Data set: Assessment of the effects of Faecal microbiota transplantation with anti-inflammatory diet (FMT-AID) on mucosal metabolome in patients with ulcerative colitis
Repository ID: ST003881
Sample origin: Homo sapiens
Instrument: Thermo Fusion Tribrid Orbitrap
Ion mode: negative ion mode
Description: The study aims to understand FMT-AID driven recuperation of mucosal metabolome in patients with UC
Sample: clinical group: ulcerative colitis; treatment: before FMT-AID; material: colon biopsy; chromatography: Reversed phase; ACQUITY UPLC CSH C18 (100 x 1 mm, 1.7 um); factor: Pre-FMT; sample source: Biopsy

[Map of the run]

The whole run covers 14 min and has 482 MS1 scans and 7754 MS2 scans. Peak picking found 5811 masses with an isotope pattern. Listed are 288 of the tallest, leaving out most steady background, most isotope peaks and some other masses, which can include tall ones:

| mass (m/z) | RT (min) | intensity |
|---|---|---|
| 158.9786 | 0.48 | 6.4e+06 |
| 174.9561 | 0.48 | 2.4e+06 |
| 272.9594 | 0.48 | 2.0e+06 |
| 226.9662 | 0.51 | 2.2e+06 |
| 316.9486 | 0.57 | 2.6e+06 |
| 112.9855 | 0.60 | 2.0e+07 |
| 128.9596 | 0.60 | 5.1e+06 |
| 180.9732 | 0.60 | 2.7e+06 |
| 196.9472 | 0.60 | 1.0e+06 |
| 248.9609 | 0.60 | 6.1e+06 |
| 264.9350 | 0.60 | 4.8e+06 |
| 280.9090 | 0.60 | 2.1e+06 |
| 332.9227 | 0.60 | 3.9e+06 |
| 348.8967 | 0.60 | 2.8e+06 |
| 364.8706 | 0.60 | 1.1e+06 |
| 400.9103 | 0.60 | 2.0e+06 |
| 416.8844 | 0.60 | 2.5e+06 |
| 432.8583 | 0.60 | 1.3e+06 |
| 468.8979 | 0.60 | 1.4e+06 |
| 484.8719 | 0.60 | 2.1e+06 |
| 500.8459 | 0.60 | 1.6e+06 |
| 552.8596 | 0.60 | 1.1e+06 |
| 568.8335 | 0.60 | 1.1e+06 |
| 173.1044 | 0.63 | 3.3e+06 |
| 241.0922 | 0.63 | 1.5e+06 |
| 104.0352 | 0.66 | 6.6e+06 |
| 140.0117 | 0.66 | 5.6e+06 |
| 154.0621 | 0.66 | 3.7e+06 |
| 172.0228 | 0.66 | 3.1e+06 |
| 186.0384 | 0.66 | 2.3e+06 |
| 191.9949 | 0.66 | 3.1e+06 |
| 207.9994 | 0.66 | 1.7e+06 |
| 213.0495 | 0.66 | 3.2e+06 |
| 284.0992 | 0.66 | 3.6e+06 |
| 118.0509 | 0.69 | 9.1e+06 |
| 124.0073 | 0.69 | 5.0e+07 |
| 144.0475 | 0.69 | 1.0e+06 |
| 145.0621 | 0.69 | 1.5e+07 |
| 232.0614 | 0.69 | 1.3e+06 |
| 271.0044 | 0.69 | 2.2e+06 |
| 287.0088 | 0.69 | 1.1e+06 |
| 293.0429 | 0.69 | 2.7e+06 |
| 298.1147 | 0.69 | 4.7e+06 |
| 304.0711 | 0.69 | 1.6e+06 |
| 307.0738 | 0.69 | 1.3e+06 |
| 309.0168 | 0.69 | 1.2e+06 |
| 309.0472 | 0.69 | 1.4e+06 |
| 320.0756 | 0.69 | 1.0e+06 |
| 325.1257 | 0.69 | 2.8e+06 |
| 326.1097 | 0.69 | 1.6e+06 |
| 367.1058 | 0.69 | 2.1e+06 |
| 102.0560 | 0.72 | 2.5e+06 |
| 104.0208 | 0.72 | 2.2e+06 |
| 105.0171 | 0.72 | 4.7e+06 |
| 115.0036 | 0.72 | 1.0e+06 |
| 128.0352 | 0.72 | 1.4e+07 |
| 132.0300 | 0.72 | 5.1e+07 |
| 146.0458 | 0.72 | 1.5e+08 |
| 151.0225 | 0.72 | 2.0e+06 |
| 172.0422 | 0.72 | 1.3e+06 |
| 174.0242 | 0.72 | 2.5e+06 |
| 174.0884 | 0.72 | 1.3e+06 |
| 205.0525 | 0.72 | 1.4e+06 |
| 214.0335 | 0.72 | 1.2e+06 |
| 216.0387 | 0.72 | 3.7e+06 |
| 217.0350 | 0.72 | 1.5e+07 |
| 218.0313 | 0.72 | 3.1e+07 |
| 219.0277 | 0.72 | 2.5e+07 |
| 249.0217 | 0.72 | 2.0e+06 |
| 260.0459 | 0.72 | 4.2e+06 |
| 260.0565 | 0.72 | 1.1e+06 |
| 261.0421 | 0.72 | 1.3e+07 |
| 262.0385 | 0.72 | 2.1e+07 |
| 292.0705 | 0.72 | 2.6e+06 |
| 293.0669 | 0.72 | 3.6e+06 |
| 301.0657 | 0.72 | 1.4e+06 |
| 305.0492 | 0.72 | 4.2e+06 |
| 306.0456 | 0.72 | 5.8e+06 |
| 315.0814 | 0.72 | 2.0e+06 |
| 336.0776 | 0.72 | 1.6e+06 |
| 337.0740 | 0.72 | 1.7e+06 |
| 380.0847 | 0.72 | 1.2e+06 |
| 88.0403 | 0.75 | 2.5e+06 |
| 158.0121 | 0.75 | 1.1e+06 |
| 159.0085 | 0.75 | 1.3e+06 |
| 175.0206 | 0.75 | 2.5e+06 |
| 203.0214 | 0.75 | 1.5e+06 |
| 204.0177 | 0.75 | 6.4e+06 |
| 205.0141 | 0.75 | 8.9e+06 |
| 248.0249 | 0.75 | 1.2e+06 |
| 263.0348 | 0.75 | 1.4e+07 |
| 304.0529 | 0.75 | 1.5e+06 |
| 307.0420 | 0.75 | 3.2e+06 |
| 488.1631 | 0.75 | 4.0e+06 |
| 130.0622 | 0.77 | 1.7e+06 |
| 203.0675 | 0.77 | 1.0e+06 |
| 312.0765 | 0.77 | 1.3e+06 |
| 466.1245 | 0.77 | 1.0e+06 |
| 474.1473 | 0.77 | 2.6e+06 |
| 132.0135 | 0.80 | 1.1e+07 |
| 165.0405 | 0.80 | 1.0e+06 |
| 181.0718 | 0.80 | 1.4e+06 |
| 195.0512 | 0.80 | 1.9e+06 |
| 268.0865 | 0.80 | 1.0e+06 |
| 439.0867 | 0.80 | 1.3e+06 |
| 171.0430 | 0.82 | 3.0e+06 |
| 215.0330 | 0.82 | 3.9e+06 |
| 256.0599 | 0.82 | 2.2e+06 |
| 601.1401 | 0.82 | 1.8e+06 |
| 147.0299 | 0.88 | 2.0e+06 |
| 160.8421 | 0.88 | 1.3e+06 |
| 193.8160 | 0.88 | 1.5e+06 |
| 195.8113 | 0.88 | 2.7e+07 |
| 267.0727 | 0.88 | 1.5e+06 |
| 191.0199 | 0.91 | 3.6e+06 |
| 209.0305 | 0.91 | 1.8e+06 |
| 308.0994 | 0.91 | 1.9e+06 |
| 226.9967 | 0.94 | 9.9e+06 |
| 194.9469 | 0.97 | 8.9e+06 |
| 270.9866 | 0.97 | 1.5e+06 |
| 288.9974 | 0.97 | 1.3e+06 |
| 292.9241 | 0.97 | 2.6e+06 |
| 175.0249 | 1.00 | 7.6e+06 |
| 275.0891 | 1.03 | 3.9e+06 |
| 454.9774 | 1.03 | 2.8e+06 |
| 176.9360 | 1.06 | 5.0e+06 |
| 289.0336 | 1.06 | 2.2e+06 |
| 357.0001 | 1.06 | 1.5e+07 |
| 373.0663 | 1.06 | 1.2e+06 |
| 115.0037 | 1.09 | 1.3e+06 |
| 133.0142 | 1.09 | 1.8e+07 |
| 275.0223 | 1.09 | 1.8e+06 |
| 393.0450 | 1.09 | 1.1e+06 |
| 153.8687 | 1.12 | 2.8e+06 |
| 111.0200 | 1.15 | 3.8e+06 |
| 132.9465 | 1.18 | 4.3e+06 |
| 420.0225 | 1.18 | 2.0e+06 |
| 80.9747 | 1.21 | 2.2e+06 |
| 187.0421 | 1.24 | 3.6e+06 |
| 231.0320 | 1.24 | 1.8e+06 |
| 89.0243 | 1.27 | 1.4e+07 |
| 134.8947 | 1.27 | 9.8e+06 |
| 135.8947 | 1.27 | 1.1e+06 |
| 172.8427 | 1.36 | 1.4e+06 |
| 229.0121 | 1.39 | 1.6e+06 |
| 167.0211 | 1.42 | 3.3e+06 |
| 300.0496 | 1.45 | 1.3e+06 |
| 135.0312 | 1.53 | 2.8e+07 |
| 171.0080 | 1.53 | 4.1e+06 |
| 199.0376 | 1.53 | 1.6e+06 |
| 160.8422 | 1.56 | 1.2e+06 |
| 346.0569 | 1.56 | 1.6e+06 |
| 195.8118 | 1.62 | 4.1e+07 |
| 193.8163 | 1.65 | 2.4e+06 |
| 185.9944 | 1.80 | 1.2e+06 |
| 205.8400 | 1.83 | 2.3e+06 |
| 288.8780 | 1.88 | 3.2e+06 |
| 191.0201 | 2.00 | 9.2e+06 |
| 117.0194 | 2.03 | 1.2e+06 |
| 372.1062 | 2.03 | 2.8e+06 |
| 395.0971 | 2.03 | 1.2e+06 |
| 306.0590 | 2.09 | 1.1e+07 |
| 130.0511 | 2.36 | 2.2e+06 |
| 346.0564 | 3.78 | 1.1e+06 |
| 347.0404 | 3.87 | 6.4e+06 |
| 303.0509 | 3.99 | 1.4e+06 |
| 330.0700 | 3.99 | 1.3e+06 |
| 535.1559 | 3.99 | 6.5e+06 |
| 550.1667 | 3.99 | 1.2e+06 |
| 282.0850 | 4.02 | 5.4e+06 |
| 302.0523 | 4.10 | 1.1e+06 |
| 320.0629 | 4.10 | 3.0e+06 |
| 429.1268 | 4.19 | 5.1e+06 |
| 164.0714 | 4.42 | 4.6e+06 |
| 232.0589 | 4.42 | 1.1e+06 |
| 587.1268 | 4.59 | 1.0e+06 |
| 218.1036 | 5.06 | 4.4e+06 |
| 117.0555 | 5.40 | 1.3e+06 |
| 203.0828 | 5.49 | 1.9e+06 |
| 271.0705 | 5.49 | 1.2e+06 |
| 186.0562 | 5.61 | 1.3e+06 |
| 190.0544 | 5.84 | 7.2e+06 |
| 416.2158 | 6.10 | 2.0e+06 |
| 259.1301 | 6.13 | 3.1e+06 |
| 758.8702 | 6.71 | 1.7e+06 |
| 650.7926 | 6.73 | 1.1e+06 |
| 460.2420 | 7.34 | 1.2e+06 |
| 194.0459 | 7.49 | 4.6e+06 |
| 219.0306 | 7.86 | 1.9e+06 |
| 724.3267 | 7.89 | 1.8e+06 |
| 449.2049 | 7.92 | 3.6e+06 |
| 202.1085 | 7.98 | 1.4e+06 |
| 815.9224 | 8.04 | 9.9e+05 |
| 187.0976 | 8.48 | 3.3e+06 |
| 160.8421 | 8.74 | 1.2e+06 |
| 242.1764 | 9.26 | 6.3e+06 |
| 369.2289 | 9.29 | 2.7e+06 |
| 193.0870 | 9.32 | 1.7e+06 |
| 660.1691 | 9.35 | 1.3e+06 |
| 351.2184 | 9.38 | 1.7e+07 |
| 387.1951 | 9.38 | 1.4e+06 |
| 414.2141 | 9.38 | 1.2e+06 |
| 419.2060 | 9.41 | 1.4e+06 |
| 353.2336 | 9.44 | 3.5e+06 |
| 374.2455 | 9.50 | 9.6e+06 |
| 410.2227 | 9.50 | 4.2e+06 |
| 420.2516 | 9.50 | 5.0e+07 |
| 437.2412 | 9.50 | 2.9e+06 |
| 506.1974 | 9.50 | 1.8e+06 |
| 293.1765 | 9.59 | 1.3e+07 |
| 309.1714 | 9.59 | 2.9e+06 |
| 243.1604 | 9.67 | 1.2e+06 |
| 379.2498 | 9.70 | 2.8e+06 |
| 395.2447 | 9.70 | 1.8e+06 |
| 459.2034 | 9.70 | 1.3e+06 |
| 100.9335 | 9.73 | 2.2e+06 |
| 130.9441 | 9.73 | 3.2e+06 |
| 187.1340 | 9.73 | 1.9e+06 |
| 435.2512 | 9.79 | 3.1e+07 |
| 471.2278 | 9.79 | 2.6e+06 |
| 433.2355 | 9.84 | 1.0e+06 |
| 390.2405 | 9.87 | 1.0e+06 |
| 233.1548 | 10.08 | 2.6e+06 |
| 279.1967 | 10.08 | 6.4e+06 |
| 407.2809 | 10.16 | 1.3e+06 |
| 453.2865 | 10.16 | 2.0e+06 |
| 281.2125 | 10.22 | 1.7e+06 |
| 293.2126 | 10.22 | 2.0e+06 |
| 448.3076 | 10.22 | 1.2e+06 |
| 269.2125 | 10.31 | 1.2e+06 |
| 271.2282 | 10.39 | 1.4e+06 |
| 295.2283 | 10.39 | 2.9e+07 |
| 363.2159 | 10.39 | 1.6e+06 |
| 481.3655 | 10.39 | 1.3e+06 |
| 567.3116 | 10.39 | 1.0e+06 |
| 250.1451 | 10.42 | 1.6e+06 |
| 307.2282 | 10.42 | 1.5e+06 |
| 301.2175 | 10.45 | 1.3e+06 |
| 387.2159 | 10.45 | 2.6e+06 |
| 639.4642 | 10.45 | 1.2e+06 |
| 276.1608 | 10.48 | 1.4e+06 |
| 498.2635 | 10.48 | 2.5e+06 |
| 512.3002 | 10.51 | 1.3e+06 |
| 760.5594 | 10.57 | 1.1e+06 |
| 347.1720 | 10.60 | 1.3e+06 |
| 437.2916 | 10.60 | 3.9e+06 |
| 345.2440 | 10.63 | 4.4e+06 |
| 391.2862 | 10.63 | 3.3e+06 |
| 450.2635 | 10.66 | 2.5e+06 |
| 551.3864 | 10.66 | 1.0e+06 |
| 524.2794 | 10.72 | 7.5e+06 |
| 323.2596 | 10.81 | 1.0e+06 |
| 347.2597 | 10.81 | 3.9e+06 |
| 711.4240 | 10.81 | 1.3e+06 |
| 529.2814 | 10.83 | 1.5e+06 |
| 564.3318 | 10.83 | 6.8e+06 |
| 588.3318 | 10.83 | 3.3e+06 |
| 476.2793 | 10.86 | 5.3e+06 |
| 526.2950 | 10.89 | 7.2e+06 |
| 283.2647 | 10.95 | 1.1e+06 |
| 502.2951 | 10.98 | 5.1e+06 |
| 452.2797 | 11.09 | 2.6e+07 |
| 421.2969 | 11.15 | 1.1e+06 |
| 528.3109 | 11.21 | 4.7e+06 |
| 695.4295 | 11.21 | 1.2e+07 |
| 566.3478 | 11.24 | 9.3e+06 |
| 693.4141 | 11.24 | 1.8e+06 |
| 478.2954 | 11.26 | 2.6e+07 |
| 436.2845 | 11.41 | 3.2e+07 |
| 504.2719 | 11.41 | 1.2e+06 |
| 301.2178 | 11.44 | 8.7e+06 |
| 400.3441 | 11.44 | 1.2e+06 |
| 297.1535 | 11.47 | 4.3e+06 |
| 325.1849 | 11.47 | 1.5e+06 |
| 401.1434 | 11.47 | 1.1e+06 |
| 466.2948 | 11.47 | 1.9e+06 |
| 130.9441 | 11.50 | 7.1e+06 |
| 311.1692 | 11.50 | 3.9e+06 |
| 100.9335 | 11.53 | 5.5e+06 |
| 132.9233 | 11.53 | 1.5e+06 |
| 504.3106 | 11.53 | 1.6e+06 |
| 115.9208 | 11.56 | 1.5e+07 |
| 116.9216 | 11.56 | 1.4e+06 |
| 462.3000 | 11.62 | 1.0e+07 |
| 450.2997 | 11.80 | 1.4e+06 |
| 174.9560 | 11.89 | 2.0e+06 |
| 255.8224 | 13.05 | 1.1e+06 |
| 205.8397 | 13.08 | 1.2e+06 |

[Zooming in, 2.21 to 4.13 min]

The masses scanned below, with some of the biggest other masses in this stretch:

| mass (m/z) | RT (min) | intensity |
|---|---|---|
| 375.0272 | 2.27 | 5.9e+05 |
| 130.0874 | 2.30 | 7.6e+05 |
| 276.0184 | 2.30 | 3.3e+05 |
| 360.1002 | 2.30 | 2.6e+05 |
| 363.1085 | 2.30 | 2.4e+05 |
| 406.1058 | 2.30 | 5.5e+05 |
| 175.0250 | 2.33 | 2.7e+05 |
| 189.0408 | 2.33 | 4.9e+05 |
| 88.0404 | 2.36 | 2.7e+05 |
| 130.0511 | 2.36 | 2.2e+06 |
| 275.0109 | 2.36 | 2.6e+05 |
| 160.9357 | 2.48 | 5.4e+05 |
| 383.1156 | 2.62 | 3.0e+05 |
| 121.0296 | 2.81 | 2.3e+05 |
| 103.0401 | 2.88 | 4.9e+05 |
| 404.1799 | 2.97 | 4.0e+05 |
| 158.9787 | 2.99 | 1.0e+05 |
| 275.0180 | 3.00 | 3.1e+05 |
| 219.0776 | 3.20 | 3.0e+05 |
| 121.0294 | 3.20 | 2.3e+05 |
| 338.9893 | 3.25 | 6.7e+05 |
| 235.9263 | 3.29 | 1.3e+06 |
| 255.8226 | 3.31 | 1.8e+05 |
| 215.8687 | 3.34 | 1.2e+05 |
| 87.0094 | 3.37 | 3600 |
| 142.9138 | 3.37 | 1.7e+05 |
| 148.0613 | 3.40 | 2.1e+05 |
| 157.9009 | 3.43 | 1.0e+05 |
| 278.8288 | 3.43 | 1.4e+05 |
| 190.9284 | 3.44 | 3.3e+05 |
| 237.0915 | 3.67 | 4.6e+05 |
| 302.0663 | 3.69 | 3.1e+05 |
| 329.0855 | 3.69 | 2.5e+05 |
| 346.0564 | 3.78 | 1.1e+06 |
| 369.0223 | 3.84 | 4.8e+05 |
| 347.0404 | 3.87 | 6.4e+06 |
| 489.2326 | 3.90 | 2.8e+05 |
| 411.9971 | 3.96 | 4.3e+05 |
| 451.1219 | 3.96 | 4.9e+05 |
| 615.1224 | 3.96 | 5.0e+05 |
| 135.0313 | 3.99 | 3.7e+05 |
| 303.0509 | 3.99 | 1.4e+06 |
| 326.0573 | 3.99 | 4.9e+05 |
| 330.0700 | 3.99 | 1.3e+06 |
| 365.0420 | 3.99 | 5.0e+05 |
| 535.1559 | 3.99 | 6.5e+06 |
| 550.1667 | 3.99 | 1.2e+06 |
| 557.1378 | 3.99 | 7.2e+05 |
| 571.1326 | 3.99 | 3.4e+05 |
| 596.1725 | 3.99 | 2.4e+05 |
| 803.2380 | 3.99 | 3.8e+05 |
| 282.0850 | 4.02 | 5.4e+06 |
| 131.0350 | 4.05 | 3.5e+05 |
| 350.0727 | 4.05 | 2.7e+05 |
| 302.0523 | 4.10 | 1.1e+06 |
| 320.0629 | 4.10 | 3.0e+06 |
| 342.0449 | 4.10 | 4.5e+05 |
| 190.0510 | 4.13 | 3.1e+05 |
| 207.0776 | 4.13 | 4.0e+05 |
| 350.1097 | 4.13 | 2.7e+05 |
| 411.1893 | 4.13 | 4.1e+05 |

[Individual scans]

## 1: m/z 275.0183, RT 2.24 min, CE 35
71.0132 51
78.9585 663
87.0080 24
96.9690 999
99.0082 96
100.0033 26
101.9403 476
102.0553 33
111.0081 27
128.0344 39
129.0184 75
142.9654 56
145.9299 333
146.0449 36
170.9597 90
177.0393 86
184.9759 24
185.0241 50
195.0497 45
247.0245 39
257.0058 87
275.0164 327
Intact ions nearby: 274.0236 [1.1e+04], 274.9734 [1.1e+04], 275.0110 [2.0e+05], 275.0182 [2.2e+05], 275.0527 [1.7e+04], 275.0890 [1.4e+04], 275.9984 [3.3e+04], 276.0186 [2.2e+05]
Composition C6H12O10P-; not identified further.
Peak assignments: 71.0132 = C3H3O2-; 78.9585 = O3P-; 96.9690 = H2O4P-; 99.0082 = C4H3O3-; 129.0184 = C5H5O4-; 177.0393 = C6H9O6- (H3PO4 lost); 195.0497 = C6H11O7- (HPO3 lost); 257.0058 = C6H10O9P- (H2O lost); 275.0164 = C6H12O10P- (precursor)

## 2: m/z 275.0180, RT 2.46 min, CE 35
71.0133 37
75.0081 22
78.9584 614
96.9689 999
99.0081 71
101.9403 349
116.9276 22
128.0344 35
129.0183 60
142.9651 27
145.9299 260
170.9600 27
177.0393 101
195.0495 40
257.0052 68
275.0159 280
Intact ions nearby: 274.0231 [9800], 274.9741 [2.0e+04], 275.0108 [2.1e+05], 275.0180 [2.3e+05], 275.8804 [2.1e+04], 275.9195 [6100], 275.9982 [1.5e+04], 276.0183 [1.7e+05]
Composition C6H12O10P-; not identified further. Likely class: Organooxygen compounds.
Peak assignments: 78.9584 = O3P-; 96.9689 = H2O4P-; 99.0081 = C4H3O3-; 129.0183 = C5H5O4-; 177.0393 = C6H9O6- (H3PO4 lost); 257.0052 = C6H10O9P- (H2O lost); 275.0159 = C6H12O10P- (precursor)

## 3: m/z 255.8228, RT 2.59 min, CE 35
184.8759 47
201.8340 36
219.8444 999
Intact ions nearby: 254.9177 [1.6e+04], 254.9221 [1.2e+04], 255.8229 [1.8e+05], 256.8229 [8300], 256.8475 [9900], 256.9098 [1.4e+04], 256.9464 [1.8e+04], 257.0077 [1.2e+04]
Likely inorganic or metal-containing ion.

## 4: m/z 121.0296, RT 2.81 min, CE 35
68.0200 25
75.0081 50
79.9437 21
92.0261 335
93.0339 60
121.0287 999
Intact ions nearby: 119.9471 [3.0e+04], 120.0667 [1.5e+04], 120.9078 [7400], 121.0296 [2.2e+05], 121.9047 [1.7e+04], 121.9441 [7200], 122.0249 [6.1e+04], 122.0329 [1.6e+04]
Tentatively 4-hydroxybenzaldehyde, O=Cc1ccc(O)cc1 or a related isomer (C7H6O2, [M-H]-). Likely class: Organooxygen compounds.
Candidates for C7H6O2 [M-H]-, with the chance of each: 0.50 4-hydroxybenzaldehyde, O=Cc1ccc(O)cc1; 0.18 3-Hydroxybenzaldehyde, O=Cc1cccc(O)c1; 0.04 3-(hydroxymethylidene)cyclopenta-1,4-diene-1-carbaldehyde, O=CC1=CC(=CO)C=C1; 0.28 not listed
Peak assignments: 92.0261 = C6H4O-•; 93.0339 = C6H5O- (CO lost); 121.0287 = C7H5O2- (precursor)

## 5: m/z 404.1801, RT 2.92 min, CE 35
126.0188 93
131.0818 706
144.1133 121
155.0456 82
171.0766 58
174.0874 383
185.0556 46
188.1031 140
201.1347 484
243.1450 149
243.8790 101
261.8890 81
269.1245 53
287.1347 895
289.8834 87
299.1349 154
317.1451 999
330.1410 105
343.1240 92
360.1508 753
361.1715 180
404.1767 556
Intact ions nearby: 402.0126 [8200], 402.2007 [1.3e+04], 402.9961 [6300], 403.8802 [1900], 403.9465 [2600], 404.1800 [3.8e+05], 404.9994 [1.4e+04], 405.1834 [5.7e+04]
Composition C15H26N5O8-; not identified further. Likely class: Polypeptides.
Peak assignments: 126.0188 = C5H4NO3-; 131.0818 = C5H11N2O2-; 144.1133 = C6H14N3O-; 155.0456 = C6H7N2O3-; 171.0766 = C7H11N2O3-; 174.0874 = C6H12N3O3-; 185.0556 = C7H9N2O4-; 188.1031 = C7H14N3O3-; 201.1347 = C8H17N4O2-; 243.1450 = C10H19N4O3-; 269.1245 = C11H17N4O4-; 287.1347 = C11H19N4O5-; 299.1349 = C12H19N4O5-; 317.1451 = C12H21N4O6- (C3H5NO2 lost); 330.1410 = C12H20N5O6- (C3H6O2 lost); 343.1240 = C13H19N4O7- (C2H7NO lost); 360.1508 = C13H22N5O7- (C2H4O lost); 361.1715 = C14H25N4O7- (HNCO lost); 404.1767 = C15H26N5O8- (precursor)

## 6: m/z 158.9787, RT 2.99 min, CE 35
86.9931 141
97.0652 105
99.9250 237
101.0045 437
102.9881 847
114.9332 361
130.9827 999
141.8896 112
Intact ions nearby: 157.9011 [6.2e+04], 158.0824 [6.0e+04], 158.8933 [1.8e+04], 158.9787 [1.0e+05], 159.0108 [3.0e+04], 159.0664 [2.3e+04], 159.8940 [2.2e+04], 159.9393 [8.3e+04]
Reads as magnesium adduct ion (MgC3H3O6-). This scan alone may not settle the call. The spectrum may be mixed.

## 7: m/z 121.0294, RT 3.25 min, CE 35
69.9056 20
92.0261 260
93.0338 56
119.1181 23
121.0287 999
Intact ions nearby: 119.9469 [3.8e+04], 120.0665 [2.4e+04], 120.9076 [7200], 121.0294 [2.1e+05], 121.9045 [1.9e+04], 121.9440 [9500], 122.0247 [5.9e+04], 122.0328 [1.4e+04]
Composition C7H5O2-; not identified further.
Candidates for C7H6O2 [M-H]-, with the chance of each: 0.07 4-hydroxybenzaldehyde, O=Cc1ccc(O)cc1; 0.07 2-Hydroxybenzaldehyde, O=Cc1ccccc1O; 0.07 3-Hydroxybenzaldehyde, O=Cc1cccc(O)c1; 0.79 not listed
Peak assignments: 92.0261 = C6H4O-•; 93.0338 = C6H5O- (CO lost); 121.0287 = C7H5O2- (precursor)

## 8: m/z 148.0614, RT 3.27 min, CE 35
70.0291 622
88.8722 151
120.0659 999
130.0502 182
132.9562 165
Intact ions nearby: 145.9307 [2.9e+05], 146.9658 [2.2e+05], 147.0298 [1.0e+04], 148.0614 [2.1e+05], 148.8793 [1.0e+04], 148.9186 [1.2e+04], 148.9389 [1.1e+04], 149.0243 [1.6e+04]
Tentative composition C5H10NO4-.
Candidates for C5H11NO4 [M-H]-, with the chance of each: 0.36 N-[1,3-dihydroxy-2-(hydroxymethyl)propan-2-yl]formamide, O=CNC(CO)(CO)CO; 0.10 N-(2,3,4-trihydroxybutyl)formamide, O=CNCC(O)C(O)CO; 0.04 N-(1,3,4-trihydroxybutan-2-yl)formamide, O=CNC(CO)C(O)CO; 0.50 not listed
Peak assignments: 70.0291 = C3H4NO- (C2H6O3 lost); 120.0659 = C4H10NO3- (CO lost); 130.0502 = C5H8NO3- (H2O lost)

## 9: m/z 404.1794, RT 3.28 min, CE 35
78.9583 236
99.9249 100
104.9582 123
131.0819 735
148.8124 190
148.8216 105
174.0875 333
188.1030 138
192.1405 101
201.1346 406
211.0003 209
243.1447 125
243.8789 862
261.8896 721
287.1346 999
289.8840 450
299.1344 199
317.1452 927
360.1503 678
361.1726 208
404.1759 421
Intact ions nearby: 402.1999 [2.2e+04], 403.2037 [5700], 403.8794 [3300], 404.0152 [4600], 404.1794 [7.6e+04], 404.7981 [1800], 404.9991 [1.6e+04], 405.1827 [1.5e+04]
C15H26N5O8-; most likely C15H27N5O8 as [M-H]-. No structure assigned.
Candidates for C15H27N5O8 [M-H]-, with the chance of each: 0.16 CC(=O)NC(CO)C(=O)NC(C(=O)NC(CCCNC(N)=O)C(=O)O)C(C)O (in silico); 0.03 CC(O)C(NC=O)C(=O)NC(C(=O)NC(CCCNC(N)=O)C(=O)O)C(C)O (in silico); 0.03 CC(=O)NC(C(=O)NC(CO)C(=O)NC(CCCNC(N)=O)C(=O)O)C(C)O (in silico); 0.78 not listed
Peak assignments: 131.0819 = C5H11N2O2-; 174.0875 = C6H12N3O3-; 188.1030 = C7H14N3O3-; 201.1346 = C8H17N4O2-; 243.1447 = C10H19N4O3-; 287.1346 = C11H19N4O5-; 299.1344 = C12H19N4O5-; 317.1452 = C12H21N4O6- (C3H5NO2 lost); 360.1503 = C13H22N5O7- (C2H4O lost); 404.1759 = C15H26N5O8- (precursor)

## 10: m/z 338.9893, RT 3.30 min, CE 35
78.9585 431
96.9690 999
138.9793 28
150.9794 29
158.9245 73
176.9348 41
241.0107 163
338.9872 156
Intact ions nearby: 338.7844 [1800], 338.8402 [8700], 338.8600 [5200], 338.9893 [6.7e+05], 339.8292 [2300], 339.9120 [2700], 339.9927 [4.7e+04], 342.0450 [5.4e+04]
C6H13O12P2-; most likely C6H14O12P2 as [M-H]-. No structure assigned. Likely class: Organooxygen compounds.
Peak assignments: 78.9585 = O3P-; 96.9690 = H2O4P-; 241.0107 = C6H10O8P- (H3PO4 lost); 338.9872 = C6H13O12P2- (precursor)

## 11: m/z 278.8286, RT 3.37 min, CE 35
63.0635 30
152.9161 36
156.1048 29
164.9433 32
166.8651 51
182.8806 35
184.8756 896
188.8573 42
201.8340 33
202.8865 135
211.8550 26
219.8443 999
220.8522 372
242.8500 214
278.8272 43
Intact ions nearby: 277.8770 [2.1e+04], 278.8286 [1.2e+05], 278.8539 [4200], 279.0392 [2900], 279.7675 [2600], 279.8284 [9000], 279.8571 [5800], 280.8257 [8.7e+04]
Likely inorganic or metal-containing ion.

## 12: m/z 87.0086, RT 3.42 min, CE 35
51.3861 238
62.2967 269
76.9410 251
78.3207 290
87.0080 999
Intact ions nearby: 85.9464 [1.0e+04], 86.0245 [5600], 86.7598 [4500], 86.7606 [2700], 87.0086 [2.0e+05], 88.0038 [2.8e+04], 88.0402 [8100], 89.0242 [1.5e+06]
Tentative composition C3H3O3-. This ion alone may not settle the call. Some main peaks are unassigned, so the spectrum may be mixed.

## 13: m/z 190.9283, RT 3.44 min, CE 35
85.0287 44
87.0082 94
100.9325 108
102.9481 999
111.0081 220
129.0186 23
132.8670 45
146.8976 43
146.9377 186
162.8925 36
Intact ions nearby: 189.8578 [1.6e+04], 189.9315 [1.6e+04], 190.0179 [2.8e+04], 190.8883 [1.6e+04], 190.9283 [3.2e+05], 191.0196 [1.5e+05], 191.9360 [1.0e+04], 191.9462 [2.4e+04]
Likely inorganic or metal-containing ion.

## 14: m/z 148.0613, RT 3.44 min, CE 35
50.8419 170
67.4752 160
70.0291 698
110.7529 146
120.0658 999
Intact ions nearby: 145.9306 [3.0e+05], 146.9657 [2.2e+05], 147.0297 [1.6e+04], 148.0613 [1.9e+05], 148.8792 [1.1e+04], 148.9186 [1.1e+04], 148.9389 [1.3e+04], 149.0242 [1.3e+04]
Tentative composition C5H10NO4-.
Candidates for C5H11NO4 [M-H]-, with the chance of each: 0.19 N-[1,3-dihydroxy-2-(hydroxymethyl)propan-2-yl]formamide, O=CNC(CO)(CO)CO; 0.04 N-(2,3,4-trihydroxybutyl)formamide, O=CNCC(O)C(O)CO; 0.77 not listed
Peak assignments: 70.0291 = C3H4NO- (C2H6O3 lost); 120.0658 = C4H10NO3- (CO lost)

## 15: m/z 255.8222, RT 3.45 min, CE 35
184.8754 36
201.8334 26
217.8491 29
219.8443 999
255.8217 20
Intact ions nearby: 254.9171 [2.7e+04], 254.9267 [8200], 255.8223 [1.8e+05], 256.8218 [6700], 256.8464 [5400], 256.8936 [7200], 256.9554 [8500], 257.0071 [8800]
Likely inorganic or metal-containing ion.

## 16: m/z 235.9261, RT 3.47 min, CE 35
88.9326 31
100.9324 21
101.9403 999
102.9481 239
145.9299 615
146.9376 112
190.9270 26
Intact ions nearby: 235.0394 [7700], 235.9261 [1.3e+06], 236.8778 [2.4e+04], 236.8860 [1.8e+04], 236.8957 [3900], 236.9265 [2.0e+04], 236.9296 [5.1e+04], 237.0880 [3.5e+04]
Likely inorganic or metal-containing ion.

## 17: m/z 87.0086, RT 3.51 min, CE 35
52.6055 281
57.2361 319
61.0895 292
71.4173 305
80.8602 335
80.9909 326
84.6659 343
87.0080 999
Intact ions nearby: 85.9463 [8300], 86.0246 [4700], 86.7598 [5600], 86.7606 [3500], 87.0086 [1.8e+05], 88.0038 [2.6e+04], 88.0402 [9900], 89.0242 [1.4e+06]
Tentative composition C3H3O3-. This ion alone may not settle the call. Some main peaks are unassigned, so the spectrum may be mixed.

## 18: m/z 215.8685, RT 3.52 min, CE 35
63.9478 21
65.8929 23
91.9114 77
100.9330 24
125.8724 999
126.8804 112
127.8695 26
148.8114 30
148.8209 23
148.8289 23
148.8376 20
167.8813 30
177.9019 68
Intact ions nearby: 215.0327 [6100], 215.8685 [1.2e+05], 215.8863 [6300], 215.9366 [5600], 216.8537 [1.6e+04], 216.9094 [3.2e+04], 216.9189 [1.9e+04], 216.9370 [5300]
Likely inorganic or metal-containing ion.

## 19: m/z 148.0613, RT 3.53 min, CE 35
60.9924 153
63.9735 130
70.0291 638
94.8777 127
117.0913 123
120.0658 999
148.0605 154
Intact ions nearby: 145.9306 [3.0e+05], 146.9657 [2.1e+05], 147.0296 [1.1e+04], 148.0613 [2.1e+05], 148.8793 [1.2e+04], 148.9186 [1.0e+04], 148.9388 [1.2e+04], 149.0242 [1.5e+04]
Tentative composition C5H10NO4-. This scan alone may not settle the call.
Peak assignments: 60.9924 = CHO3- (C4H9NO lost); 70.0291 = C3H4NO- (C2H6O3 lost); 120.0658 = C4H10NO3- (CO lost); 148.0605 = C5H10NO4- (precursor)

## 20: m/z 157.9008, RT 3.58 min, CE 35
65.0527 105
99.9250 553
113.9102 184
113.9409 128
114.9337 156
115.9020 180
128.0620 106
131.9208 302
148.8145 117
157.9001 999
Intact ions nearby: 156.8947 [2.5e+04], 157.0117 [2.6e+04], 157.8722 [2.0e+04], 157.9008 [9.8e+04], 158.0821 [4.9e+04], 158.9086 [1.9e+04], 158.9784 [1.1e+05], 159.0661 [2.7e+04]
Likely inorganic or metal-containing ion. The spectrum may be mixed.

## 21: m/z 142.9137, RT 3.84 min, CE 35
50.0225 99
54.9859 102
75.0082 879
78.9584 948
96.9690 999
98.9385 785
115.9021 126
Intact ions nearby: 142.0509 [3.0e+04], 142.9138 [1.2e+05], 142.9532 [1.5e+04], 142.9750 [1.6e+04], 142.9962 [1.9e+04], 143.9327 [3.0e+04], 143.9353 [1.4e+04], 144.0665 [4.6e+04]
Likely inorganic or metal-containing ion.

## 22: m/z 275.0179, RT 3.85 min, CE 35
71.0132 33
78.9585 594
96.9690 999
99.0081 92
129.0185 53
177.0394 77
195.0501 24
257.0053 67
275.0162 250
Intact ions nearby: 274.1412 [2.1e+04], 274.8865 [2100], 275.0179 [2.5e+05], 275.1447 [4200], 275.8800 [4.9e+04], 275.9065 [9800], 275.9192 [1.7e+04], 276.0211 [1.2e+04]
[M-H]-, C6H13O10P, O=C(O)C(O)C(O)C(O)C(O)COP(=O)(O)O, 6-phosphogluconic acid [level 2].
Peak assignments: 71.0132 = C3H3O2-; 78.9585 = O3P- metaphosphate; 96.9690 = H2O4P- dihydrogen phosphate; 99.0081 = C4H3O3-; 129.0185 = C5H5O4-; 177.0394 = C6H9O6- (*CC(O)C(O)C(O)C(O)C(=O)O); 195.0501 = C6H11O7- (*OCC(O)C(O)C(O)C(O)C(=O)O); 257.0053 = C6H10O9P- (H2O lost); 275.0162 = C6H12O10P- (precursor)

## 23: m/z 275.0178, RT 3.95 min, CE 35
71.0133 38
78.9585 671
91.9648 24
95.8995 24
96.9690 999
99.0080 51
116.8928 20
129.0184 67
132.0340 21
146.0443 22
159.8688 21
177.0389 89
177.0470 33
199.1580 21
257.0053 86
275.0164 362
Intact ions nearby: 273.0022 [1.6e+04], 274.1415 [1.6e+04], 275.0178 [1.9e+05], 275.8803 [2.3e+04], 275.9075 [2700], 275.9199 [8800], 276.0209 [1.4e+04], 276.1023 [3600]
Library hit: 6-phosphogluconic acid; C6H13O10P; [M-H]-; O=C(O)C(O)C(O)C(O)C(O)COP(=O)(O)O. (Organooxygen compounds).
Peak assignments: 71.0133 = C3H3O2-; 78.9585 = O3P- metaphosphate; 96.9690 = H2O4P- dihydrogen phosphate; 99.0080 = C4H3O3-; 129.0184 = C5H5O4-; 177.0389 = C6H9O6- (*CC(O)C(O)C(O)C(O)C(=O)O); 257.0053 = C6H10O9P- (H2O lost); 275.0164 = C6H12O10P- (precursor)

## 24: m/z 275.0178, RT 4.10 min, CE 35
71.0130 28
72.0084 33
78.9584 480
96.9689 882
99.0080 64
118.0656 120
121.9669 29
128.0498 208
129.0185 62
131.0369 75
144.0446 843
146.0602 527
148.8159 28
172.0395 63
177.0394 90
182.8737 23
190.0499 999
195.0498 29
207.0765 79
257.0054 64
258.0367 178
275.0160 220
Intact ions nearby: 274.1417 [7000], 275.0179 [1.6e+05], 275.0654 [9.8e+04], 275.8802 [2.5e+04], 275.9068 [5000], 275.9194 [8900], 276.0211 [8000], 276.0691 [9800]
Composition C6H12O10P-; not identified further. Some main peaks are unassigned, so the spectrum may be mixed.

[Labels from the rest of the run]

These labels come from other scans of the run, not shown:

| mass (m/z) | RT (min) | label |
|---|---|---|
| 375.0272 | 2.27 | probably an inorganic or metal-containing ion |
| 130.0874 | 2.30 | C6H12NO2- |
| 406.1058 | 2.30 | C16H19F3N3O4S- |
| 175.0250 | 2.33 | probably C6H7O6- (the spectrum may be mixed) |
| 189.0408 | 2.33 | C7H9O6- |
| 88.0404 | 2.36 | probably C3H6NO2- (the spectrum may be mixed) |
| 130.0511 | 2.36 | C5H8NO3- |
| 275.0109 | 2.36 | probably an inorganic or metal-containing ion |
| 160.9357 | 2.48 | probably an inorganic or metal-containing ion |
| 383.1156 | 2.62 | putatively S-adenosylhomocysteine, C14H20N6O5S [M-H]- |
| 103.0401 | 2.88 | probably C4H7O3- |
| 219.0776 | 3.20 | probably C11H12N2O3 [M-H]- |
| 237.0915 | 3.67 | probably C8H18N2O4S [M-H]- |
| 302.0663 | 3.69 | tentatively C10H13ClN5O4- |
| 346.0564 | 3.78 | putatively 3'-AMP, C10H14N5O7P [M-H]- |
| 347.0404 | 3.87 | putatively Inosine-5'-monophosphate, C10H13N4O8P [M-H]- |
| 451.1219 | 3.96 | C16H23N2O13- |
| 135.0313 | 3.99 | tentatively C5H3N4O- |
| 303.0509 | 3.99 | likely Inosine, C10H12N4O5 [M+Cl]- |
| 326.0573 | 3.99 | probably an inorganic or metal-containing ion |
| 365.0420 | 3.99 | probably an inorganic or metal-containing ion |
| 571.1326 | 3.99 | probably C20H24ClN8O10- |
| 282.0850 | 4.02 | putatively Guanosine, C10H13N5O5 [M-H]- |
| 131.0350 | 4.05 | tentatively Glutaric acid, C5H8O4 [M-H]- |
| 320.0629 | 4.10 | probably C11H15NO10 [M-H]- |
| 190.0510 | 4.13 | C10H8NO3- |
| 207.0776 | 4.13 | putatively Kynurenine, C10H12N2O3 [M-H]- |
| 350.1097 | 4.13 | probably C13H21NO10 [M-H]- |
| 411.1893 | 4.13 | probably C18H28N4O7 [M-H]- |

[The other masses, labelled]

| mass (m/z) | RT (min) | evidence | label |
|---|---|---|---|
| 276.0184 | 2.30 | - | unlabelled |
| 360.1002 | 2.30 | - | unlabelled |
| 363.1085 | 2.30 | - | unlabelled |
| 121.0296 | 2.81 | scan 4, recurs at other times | tentatively 4-hydroxybenzaldehyde or an isomer, C7H6O2 [M-H]- (perhaps background, or a peak's tail) |
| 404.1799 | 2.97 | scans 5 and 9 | probably C15H27N5O8 [M-H]- |
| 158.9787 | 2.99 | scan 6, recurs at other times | probably a magnesium adduct ion (perhaps background, or a peak's tail) |
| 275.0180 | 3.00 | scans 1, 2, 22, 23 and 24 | putatively 6-phosphogluconic acid, C6H13O10P [M-H]- |
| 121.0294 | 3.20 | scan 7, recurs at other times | C7H5O2- (perhaps background, or a peak's tail) |
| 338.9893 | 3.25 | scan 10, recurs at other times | probably C6H14O12P2 [M-H]- (perhaps background, or a peak's tail) |
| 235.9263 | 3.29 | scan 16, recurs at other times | probably an inorganic or metal-containing ion (perhaps background, or a peak's tail) |
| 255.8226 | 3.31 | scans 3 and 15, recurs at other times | probably an inorganic or metal-containing ion (perhaps background, or a peak's tail) |
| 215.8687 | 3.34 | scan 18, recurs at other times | probably an inorganic or metal-containing ion (perhaps background, or a peak's tail) |
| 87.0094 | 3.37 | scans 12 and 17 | tentatively C3H3O3- (the spectrum may be mixed) |
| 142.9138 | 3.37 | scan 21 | probably an inorganic or metal-containing ion |
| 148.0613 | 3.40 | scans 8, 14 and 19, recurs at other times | tentatively C5H10NO4- (perhaps background, or a peak's tail) |
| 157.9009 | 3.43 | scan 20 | probably an inorganic or metal-containing ion |
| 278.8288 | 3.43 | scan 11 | probably an inorganic or metal-containing ion |
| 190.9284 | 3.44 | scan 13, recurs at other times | probably an inorganic or metal-containing ion (perhaps background, or a peak's tail) |
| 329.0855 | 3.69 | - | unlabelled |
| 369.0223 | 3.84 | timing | probably [M+Na-2H]- of the molecule that gives 347.0404 (putatively Inosine-5'-monophosphate) |
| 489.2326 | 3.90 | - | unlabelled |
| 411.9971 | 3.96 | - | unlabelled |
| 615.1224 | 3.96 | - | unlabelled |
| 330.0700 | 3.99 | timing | probably [M+NO3]- of the molecule that gives 303.0509 (likely Inosine) |
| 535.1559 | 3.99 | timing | probably [2M-H]- of the molecule that gives 303.0509 (likely Inosine) |
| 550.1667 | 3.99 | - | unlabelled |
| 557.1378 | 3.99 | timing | probably [2M+Na-2H]- of the molecule that gives 303.0509 (likely Inosine) |
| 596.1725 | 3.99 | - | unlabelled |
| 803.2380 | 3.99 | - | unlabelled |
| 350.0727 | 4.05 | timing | probably [M-H+HCOONa]- of the molecule that gives 282.0850 (putatively Guanosine) |
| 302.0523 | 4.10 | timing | probably [M-H-H2O]- of the molecule that gives 320.0629 (C11H15NO10) |
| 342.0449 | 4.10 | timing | probably [M+Na-2H]- of the molecule that gives 320.0629 (C11H15NO10) |

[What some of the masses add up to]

- At 3.87 min, 2 masses probably come from one molecule, putatively Inosine-5'-monophosphate (C10H13N4O8P): 347.0404 [M-H]- and 369.0223 [M+Na-2H]-.
- At 3.99 min, 4 masses probably come from one molecule, likely Inosine (C10H12N4O5): 303.0509 [M+Cl]-, 330.0700 [M+NO3]-, 535.1559 [2M-H]- and 557.1378 [2M+Na-2H]-.
- At 4.02 min, 2 masses probably come from one molecule, putatively Guanosine (C10H13N5O5): 282.0850 [M-H]- and 350.0727 [M-H+HCOONa]-.
- At 4.10 min, 3 masses probably come from one molecule, C11H15NO10: 320.0629 [M-H]-, 342.0449 [M+Na-2H]- and 302.0523 [M-H-H2O]-.